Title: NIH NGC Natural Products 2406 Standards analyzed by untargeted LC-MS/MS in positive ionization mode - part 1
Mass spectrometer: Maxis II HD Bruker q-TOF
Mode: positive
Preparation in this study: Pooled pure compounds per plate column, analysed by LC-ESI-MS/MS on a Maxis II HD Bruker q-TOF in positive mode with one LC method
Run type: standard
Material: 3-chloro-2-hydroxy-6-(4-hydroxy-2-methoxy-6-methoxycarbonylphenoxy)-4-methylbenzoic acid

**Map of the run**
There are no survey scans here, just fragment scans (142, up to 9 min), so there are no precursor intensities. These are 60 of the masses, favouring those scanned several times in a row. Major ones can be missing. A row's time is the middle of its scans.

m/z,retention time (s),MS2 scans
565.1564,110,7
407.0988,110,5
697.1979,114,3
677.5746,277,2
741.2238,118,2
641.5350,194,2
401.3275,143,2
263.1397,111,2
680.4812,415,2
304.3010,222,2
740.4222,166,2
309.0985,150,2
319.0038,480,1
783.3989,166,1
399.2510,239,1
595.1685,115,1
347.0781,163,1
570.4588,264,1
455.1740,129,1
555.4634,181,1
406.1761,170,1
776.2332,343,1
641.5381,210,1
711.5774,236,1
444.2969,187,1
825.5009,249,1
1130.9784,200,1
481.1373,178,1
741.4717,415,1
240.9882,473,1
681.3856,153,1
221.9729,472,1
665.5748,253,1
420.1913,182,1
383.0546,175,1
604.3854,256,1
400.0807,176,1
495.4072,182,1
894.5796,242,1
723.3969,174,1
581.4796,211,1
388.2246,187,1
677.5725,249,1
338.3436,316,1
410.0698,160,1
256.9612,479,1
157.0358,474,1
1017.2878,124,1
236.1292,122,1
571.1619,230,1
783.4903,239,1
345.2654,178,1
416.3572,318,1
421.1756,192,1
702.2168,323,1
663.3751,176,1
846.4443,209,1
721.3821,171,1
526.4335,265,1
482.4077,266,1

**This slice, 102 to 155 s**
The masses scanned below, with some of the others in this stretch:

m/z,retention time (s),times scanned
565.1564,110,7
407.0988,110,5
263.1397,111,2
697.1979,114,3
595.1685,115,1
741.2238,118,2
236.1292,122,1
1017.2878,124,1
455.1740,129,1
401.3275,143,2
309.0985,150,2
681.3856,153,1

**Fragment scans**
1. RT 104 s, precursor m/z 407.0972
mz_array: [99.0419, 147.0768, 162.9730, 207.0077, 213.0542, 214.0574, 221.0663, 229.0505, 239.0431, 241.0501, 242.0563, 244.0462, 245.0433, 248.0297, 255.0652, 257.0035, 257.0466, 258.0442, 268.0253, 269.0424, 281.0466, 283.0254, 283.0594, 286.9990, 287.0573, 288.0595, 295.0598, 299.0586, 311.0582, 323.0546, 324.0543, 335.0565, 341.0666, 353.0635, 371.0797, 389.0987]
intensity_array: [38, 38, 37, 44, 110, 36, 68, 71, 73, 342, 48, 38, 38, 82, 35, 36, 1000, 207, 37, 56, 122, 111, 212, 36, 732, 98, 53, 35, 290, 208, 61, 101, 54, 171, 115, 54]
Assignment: C19H19O10+; most likely C19H18O10 as [M+H]+. No structure assigned. Confidence 0.97.
Peak assignments: 213.0542 = C13H9O3+; 221.0663 = C8H13O7+; 229.0505 = C13H9O4+; 241.0501 = C14H9O4+; 257.0466 = C14H9O5+; 269.0424 = C15H9O5+; 281.0466 = C16H9O5+; 283.0594 = C16H11O5+; 287.0573 = C15H11O6+; 295.0598 = C17H11O5+; 311.0582 = C17H11O6+; 323.0546 = C18H11O6+; 335.0565 = C19H11O6+; 341.0666 = C18H13O7+; 353.0635 = C19H13O7+ (3 H2O lost); 371.0797 = C19H15O8+ (2 H2O lost)

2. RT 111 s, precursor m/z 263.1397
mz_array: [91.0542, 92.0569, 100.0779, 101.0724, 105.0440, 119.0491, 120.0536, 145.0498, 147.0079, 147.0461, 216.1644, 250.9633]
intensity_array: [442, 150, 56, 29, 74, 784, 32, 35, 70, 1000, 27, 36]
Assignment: C14H19N2O3+; most likely C14H18N2O3 as [M+H]+. No structure assigned. Confidence 0.77.
Peak assignments: 91.0542 = C7H7+; 105.0440 = C6H5N2+; 119.0491 = C8H7O+

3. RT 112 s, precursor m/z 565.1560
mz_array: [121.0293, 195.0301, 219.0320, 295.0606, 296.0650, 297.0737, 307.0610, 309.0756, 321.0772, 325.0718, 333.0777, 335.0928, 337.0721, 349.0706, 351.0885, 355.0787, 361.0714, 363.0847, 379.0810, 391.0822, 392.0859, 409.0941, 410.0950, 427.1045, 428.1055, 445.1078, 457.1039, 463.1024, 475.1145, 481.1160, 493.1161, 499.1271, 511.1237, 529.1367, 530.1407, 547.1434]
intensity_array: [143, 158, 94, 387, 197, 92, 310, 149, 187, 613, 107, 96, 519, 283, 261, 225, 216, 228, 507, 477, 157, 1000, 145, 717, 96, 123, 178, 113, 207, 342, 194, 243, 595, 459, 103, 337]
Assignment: Isoschaftoside, O=c1cc(-c2ccc(O)cc2)oc2c(C3OC(CO)C(O)C(O)C3O)c(O)c(C3OCC(O)C(O)C3O)c(O)c12 or a close isomer (C26H28O14, [M+H]+). Confidence 0.93. Likely class: Flavonoids.
Possible structures for C26H28O14 [M+H]+ (probability): Isoschaftoside, O=c1cc(-c2ccc(O)cc2)oc2c(C3OC(CO)C(O)C(O)C3O)c(O)c(C3OCC(O)C(O)C3O)c(O)c12, p=0.30; Schaftoside, O=c1cc(-c2ccc(O)cc2)oc2c(C3OCC(O)C(O)C3O)c(O)c(C3OC(CO)C(O)C(O)C3O)c(O)c12, p=0.27; Apigenin 6-C-glucoside 8-C-arabinoside, O=c1cc(-c2ccc(O)cc2)oc2c(C3OC(CO)C(O)C3O)c(O)c(C3OC(CO)C(O)C(O)C3O)c(O)c12, p=0.04; O=c1c(C2OCC(O)C(O)C2O)c(-c2ccc(O)cc2)oc2cc(O)c(C3OC(CO)C(O)C(O)C3O)c(O)c12, p=0.03; not listed, p=0.36
Peak assignments: 121.0293 = C7H5O2+; 195.0301 = C9H7O5+; 295.0606 = C17H11O5+; 297.0737 = C17H13O5+; 307.0610 = C18H11O5+; 309.0756 = C18H13O5+; 321.0772 = C19H13O5+; 325.0718 = C18H13O6+; 333.0777 = C13H17O10+; 335.0928 = C20H15O5+; 337.0721 = C19H13O6+; 355.0787 = C19H15O7+; 409.0941 = C15H21O13+; 445.1078 = C22H21O10+; 463.1024 = C25H19O9+; 481.1160 = C25H21O10+; 493.1161 = C26H21O10+; 499.1271 = C25H23O11+; 511.1237 = C26H23O11+ (3 H2O lost); 529.1367 = C26H25O12+ (2 H2O lost); 547.1434 = C26H27O13+ (H2O lost)

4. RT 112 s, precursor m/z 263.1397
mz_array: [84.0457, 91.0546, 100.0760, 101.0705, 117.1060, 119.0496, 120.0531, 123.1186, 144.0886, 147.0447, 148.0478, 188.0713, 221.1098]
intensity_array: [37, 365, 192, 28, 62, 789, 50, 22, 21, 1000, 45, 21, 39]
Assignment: C14H19N2O3+; most likely C14H18N2O3 as [M+H]+. No structure assigned. Confidence 0.77.
Peak assignments: 91.0546 = C7H7+; 100.0760 = C5H10NO+; 119.0496 = C8H7O+; 147.0447 = C9H7O2+

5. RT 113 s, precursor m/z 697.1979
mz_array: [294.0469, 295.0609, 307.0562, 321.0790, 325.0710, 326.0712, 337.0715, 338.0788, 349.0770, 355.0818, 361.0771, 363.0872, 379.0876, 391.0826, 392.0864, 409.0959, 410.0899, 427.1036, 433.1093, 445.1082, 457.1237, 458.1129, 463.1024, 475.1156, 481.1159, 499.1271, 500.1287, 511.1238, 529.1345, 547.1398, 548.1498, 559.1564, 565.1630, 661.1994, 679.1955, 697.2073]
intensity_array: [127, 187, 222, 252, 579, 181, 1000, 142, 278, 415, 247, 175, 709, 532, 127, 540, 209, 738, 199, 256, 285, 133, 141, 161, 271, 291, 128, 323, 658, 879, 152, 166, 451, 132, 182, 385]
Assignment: C31H37O18+; most likely C31H36O18 as [M+H]+. No structure assigned. A better scan would help confirm this. Confidence 0.92.
Peak assignments: 295.0609 = C17H11O5+; 325.0710 = C18H13O6+; 337.0715 = C19H13O6+; 349.0770 = C13H17O11+; 355.0818 = C19H15O7+; 361.0771 = C14H17O11+; 363.0872 = C21H15O6+; 379.0876 = C14H19O12+; 391.0826 = C15H19O12+; 433.1093 = C21H21O10+; 457.1237 = C16H25O15+; 481.1159 = C18H25O15+; 511.1238 = C19H27O16+; 547.1398 = C26H27O13+; 559.1564 = C20H31O18+

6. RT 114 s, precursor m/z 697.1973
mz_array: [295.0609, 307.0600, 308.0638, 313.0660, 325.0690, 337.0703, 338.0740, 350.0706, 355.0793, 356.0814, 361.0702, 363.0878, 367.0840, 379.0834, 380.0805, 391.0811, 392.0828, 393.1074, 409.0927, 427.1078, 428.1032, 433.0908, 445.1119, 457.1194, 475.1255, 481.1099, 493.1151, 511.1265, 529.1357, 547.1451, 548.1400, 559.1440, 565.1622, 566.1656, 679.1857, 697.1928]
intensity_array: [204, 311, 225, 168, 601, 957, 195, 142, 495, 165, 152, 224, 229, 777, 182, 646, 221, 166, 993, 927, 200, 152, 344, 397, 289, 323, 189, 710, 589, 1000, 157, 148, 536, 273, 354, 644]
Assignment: C31H37O18+; most likely C31H36O18 as [M+H]+. No structure assigned. A better scan would help confirm this. Confidence 0.92.
Peak assignments: 295.0609 = C17H11O5+; 307.0600 = C18H11O5+; 325.0690 = C18H13O6+; 337.0703 = C19H13O6+; 361.0702 = C21H13O6+; 363.0878 = C21H15O6+; 393.1074 = C15H21O12+; 409.0927 = C22H17O8+; 427.1078 = C15H23O14+; 445.1119 = C22H21O10+; 457.1194 = C16H25O15+; 493.1151 = C19H25O15+; 511.1265 = C19H27O16+; 679.1857 = C31H35O17+ (H2O lost); 697.1928 = C31H37O18+ (precursor)

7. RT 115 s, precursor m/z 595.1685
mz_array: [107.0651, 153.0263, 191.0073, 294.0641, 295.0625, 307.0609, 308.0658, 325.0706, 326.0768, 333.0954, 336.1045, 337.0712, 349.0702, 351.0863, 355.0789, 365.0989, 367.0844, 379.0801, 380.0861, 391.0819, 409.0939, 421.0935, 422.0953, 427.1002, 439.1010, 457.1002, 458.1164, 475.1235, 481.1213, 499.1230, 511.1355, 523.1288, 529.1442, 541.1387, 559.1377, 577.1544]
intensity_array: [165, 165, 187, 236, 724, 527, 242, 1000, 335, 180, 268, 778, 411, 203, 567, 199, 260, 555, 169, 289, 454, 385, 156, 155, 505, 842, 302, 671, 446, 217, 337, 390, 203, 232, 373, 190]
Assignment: Ion formula C27H31O15+; adduct and structure open. Confidence 0.99.
Peak assignments: 307.0609 = C18H11O5+; 325.0706 = C18H13O6+; 333.0954 = C17H17O7+; 337.0712 = C19H13O6+; 351.0863 = C20H15O6+; 355.0789 = C19H15O7+; 365.0989 = C21H17O6+; 409.0939 = C15H21O13+; 421.0935 = C16H21O13+; 427.1002 = C22H19O9+; 457.1002 = C19H21O13+; 475.1235 = C23H23O11+; 481.1213 = C18H25O15+; 499.1230 = C25H23O11+; 523.1288 = C27H23O11+; 541.1387 = C27H25O12+ (3 H2O lost); 577.1544 = C27H29O14+ (H2O lost)

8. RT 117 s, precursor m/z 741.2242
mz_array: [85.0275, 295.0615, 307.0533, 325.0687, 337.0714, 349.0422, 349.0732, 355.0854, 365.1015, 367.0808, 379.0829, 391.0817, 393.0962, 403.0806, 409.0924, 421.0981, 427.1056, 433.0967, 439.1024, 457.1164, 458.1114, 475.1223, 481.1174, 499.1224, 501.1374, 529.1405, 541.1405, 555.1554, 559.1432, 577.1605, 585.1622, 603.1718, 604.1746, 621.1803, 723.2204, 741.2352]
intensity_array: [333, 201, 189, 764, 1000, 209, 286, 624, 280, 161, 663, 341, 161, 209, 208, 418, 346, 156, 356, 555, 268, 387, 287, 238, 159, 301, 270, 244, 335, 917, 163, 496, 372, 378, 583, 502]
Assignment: C33H41O19+; most likely C33H40O19 as [M+H]+. No structure assigned. Confidence 0.99.
Possible structures for C33H40O19 [M+H]+ (probability): CC1OC(OC2C(c3c(O)c(C4OC(CO)C(O)C(O)C4O)c4oc(-c5ccc(O)cc5)cc(=O)c4c3O)OC(CO)C(O)C2O)C(O)C(O)C1O, p=0.20; CC1OC(OC2C(c3c(O)c(C4OC(CO)C(O)C(O)C4O)c(O)c4c(=O)cc(-c5ccc(O)cc5)oc34)OC(CO)C(O)C2O)C(O)C(O)C1O (in silico), p=0.03; not listed, p=0.77
Peak assignments: 85.0275 = C4H5O2+; 295.0615 = C17H11O5+; 337.0714 = C19H13O6+; 349.0422 = C12H13O12+; 365.1015 = C21H17O6+; 367.0808 = C20H15O7+; 391.0817 = C22H15O7+; 393.0962 = C22H17O7+; 403.0806 = C23H15O7+; 409.0924 = C22H17O8+; 421.0981 = C16H21O13+; 433.0967 = C17H21O13+; 439.1024 = C23H19O9+; 475.1223 = C23H23O11+; 481.1174 = C18H25O15+; 499.1224 = C25H23O11+; 501.1374 = C25H25O11+; 529.1405 = C19H29O17+; 541.1405 = C20H29O17+; 555.1554 = C21H31O17+; 559.1432 = C27H27O13+; 585.1622 = C22H33O18+; 621.1803 = C29H33O15+; 723.2204 = C33H39O18+ (H2O lost)

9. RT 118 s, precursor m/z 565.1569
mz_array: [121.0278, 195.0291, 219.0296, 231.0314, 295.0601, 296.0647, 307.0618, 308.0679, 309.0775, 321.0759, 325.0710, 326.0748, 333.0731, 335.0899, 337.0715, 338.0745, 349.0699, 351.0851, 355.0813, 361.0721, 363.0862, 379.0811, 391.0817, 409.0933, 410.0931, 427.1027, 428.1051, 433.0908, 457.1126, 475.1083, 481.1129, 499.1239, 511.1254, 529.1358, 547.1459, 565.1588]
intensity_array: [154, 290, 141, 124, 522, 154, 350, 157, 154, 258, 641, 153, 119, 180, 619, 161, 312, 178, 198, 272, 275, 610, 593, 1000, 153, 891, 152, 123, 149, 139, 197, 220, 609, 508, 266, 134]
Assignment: Isoschaftoside, O=c1cc(-c2ccc(O)cc2)oc2c(C3OC(CO)C(O)C(O)C3O)c(O)c(C3OCC(O)C(O)C3O)c(O)c12 or a close isomer (C26H28O14, [M+H]+). Confidence 0.97. Likely class: Flavonoids.
Peak assignments: 121.0278 = C7H5O2+; 195.0291 = C9H7O5+; 219.0296 = C11H7O5+; 231.0314 = C12H7O5+; 295.0601 = C17H11O5+; 307.0618 = C18H11O5+; 309.0775 = C18H13O5+; 321.0759 = C19H13O5+; 325.0710 = C18H13O6+; 335.0899 = C20H15O5+; 337.0715 = C19H13O6+; 351.0851 = C20H15O6+; 355.0813 = C19H15O7+; 409.0933 = C15H21O13+; 427.1027 = C22H19O9+; 433.0908 = C24H17O8+; 457.1126 = C23H21O10+; 475.1083 = C19H23O14+ (C7H6 lost); 481.1129 = C25H21O10+; 499.1239 = C25H23O11+; 511.1254 = C26H23O11+ (3 H2O lost); 529.1358 = C26H25O12+ (2 H2O lost); 547.1459 = C26H27O13+ (H2O lost); 565.1588 = C26H29O14+ (precursor)

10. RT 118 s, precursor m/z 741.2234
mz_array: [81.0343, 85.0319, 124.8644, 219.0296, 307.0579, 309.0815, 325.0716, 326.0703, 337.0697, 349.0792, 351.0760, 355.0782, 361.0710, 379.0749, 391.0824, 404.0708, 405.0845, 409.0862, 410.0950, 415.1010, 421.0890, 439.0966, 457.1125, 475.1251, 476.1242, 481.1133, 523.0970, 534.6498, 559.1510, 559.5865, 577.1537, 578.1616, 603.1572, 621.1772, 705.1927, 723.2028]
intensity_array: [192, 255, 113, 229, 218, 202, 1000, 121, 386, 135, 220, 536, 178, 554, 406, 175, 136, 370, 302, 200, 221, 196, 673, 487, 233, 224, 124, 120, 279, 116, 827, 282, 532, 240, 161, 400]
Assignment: C33H41O19+; most likely C33H40O19 as [M+H]+. No structure assigned. Confidence 0.99.
Possible structures for C33H40O19 [M+H]+ (probability): CC1OC(OC2C(c3c(O)c(C4OC(CO)C(O)C(O)C4O)c4oc(-c5ccc(O)cc5)cc(=O)c4c3O)OC(CO)C(O)C2O)C(O)C(O)C1O, p=0.10; not listed, p=0.90
Peak assignments: 81.0343 = C5H5O+; 219.0296 = C11H7O5+; 309.0815 = C11H17O10+; 325.0716 = C18H13O6+; 337.0697 = C19H13O6+; 349.0792 = C13H17O11+; 351.0760 = C9H19O14+; 361.0710 = C21H13O6+; 391.0824 = C22H15O7+; 409.0862 = C11H21O16+; 415.1010 = C21H19O9+; 439.0966 = C12H23O17+; 457.1125 = C23H21O10+; 481.1133 = C18H25O15+; 523.0970 = C19H23O17+; 577.1537 = C27H29O14+; 603.1572 = C25H31O17+; 621.1772 = C29H33O15+

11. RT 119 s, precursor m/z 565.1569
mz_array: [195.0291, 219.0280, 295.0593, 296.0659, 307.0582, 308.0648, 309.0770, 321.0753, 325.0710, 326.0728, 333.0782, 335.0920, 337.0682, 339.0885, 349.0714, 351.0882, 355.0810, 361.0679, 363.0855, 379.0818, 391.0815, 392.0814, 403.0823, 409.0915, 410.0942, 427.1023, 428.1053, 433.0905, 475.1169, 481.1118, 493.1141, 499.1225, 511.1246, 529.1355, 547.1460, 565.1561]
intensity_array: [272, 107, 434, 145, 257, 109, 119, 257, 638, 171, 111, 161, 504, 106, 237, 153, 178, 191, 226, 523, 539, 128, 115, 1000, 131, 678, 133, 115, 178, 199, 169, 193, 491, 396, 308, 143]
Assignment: Ion formula C26H29O14+; adduct and structure open. Confidence 1.00.
Peak assignments: 195.0291 = C9H7O5+; 219.0280 = C11H7O5+; 295.0593 = C17H11O5+; 307.0582 = C18H11O5+; 309.0770 = C18H13O5+; 321.0753 = C19H13O5+; 325.0710 = C18H13O6+; 333.0782 = C13H17O10+; 335.0920 = C20H15O5+; 337.0682 = C19H13O6+; 355.0810 = C19H15O7+; 403.0823 = C23H15O7+; 427.1023 = C22H19O9+; 433.0905 = C24H17O8+; 481.1118 = C25H21O10+; 493.1141 = C26H21O10+; 499.1225 = C25H23O11+; 511.1246 = C26H23O11+ (3 H2O lost); 529.1355 = C26H25O12+ (2 H2O lost); 547.1460 = C26H27O13+ (H2O lost); 565.1561 = C26H29O14+ (precursor)

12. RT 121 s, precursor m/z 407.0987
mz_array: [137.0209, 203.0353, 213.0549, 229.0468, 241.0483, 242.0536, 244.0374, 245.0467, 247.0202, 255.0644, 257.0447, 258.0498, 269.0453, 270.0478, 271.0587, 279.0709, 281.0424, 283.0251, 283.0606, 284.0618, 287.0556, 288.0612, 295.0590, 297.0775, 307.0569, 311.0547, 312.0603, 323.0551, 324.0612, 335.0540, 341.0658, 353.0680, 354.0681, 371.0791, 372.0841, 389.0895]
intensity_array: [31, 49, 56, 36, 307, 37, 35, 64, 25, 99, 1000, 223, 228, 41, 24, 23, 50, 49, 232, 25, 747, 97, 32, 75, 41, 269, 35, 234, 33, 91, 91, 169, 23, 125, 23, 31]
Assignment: C19H19O10+; most likely C19H18O10 as [M+H]+. No structure assigned. Confidence 0.99. Likely class: Benzopyrans.
Peak assignments: 203.0353 = C11H7O4+; 213.0549 = C13H9O3+; 241.0483 = C14H9O4+; 245.0467 = C13H9O5+; 255.0644 = C15H11O4+; 257.0447 = C14H9O5+; 269.0453 = C15H9O5+; 281.0424 = C16H9O5+; 283.0606 = C16H11O5+; 287.0556 = C15H11O6+; 297.0775 = C17H13O5+; 307.0569 = C18H11O5+; 311.0547 = C17H11O6+; 323.0551 = C18H11O6+; 335.0540 = C19H11O6+; 341.0658 = C18H13O7+; 353.0680 = C19H13O7+ (3 H2O lost); 371.0791 = C19H15O8+ (2 H2O lost)

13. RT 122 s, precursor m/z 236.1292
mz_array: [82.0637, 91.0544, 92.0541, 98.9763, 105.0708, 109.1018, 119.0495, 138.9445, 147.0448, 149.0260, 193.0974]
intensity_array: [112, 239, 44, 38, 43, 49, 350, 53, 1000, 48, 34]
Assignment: C13H18NO3+; most likely C13H17NO3 as [M+H]+. No structure assigned. Confidence 0.94.
Possible structures for C13H17NO3 [M+H]+ (probability): CC(C)(CO)NC(=O)C=Cc1ccc(O)cc1, p=0.14; CC(C)(N)COC(=O)C=Cc1ccc(O)cc1 (in silico), p=0.11; N-(4-hydroxybutyl)-3-(4-hydroxyphenyl)prop-2-enamide, O=C(C=Cc1ccc(O)cc1)NCCCCO, p=0.07; not listed, p=0.68
Peak assignments: 82.0637 = C5H8N+; 91.0544 = C7H7+; 105.0708 = C8H9+; 109.1018 = C8H13+; 119.0495 = C8H7O+; 147.0448 = C9H7O2+ (C4H11NO lost)

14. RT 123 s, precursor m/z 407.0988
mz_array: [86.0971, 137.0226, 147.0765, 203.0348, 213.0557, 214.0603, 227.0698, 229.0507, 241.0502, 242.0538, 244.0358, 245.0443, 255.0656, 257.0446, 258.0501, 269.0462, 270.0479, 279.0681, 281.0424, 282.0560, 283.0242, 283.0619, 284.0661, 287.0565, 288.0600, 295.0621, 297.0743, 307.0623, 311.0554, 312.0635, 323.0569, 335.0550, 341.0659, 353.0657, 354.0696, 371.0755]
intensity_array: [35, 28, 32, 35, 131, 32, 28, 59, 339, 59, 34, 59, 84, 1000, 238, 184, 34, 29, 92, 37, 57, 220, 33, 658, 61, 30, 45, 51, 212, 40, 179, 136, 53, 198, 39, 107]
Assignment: C19H19O10+; most likely C19H18O10 as [M+H]+. No structure assigned. Confidence 0.99. Likely class: Benzopyrans.
Peak assignments: 213.0557 = C13H9O3+; 229.0507 = C13H9O4+; 241.0502 = C14H9O4+; 245.0443 = C13H9O5+; 255.0656 = C15H11O4+; 257.0446 = C14H9O5+; 269.0462 = C15H9O5+; 281.0424 = C16H9O5+; 283.0619 = C16H11O5+; 287.0565 = C15H11O6+; 297.0743 = C17H13O5+; 307.0623 = C18H11O5+; 311.0554 = C17H11O6+; 323.0569 = C18H11O6+; 335.0550 = C19H11O6+; 341.0659 = C18H13O7+; 353.0657 = C19H13O7+ (3 H2O lost); 371.0755 = C19H15O8+ (2 H2O lost)

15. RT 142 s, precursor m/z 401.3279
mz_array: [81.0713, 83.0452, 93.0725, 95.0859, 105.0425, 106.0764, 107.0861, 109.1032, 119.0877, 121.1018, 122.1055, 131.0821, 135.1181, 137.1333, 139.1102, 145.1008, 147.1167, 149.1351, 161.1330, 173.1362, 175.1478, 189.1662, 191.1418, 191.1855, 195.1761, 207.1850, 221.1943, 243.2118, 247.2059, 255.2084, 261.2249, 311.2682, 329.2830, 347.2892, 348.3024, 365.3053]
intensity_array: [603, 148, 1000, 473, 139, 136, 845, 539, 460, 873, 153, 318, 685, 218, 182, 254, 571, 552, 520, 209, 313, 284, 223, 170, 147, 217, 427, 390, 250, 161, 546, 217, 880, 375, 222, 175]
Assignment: Tentative composition C23H45O5+. Confidence 0.51.
Possible structures for C23H44O5 [M+H]+ (probability): CCCCCCCCC=CCCCCCCCC(=O)OCC(CO)(CO)CO, p=0.34; not listed, p=0.66
Peak assignments: 81.0713 = C6H9+; 95.0859 = C7H11+; 107.0861 = C8H11+; 121.1018 = C9H13+; 135.1181 = C10H15+; 137.1333 = C10H17+; 139.1102 = C9H15O+; 145.1008 = C11H13+; 147.1167 = C11H15+; 161.1330 = C12H17+; 175.1478 = C13H19+; 191.1418 = C13H19O+; 195.1761 = C13H23O+; 329.2830 = C23H37O+; 365.3053 = C23H41O3+ (2 H2O lost)

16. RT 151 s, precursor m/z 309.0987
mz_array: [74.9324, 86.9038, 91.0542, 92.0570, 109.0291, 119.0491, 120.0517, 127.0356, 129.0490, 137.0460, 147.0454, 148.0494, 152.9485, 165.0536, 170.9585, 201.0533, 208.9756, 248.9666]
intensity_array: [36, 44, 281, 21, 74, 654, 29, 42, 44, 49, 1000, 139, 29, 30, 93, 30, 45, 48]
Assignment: [M+H-H2O]+ of C15H18O8; a weak lead is O=C(C=Cc1ccc(O)cc1)OC1C(O)OC(CO)C(O)C1O or something close to it. Confidence 0.50.
Peak assignments: 91.0542 = C7H7+; 109.0291 = C6H5O2+; 119.0491 = C8H7O+; 137.0460 = C4H9O5+; 147.0454 = C9H7O2+

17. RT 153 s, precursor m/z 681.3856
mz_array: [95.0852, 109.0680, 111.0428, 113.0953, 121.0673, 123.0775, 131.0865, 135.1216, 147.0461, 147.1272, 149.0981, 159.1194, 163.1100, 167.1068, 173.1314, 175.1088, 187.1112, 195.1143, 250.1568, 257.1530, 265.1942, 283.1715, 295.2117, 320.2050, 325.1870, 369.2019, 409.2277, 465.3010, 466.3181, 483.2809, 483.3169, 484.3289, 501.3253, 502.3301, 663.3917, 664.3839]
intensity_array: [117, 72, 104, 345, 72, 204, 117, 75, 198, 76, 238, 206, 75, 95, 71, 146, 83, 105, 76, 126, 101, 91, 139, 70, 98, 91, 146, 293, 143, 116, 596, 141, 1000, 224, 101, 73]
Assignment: Tentative composition C36H57O12+. Confidence 0.84.
Possible structures for C36H56O12 [M+H]+ (probability): CC(C)(O)CCC(=O)C(C)(O)C1C(O)CC2(C)C3CC=C4C(CC(OC5OC(CO)C(O)C(O)C5O)C(=O)C4(C)C)C3(C)C(=O)CC12C, p=0.16; not listed, p=0.84
Peak assignments: 95.0852 = C7H11+; 111.0428 = C6H7O2+; 113.0953 = C7H13O+; 131.0865 = C10H11+; 163.1100 = C11H15O+; 167.1068 = C10H15O2+; 173.1314 = C13H17+; 187.1112 = C13H15O+; 257.1530 = C17H21O2+; 265.1942 = C20H25+; 283.1715 = C19H23O2+; 295.2117 = C14H31O6+; 325.1870 = C14H29O8+; 369.2019 = C23H29O4+; 465.3010 = C23H45O9+; 483.2809 = C22H43O11+; 483.3169 = C23H47O10+

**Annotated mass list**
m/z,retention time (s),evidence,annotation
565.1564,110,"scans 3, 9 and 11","Isoschaftoside or an isomer, C26H28O14 [M+H]+"
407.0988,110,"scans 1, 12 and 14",probably C19H18O10 [M+H]+
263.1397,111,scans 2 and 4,probably C14H18N2O3 [M+H]+
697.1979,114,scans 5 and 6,probably C31H36O18 [M+H]+
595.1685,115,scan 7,C27H31O15+
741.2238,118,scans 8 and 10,probably C33H40O19 [M+H]+
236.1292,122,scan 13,probably C13H17NO3 [M+H]+
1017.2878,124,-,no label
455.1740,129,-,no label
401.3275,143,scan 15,tentatively C23H45O5+
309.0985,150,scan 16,"tentatively O=C(C=Cc1ccc(O)cc1)OC1C(O)OC(CO)C(O)C1O or an isomer, C15H18O8 [M+H-H2O]+"
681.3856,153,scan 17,tentatively C36H57O12+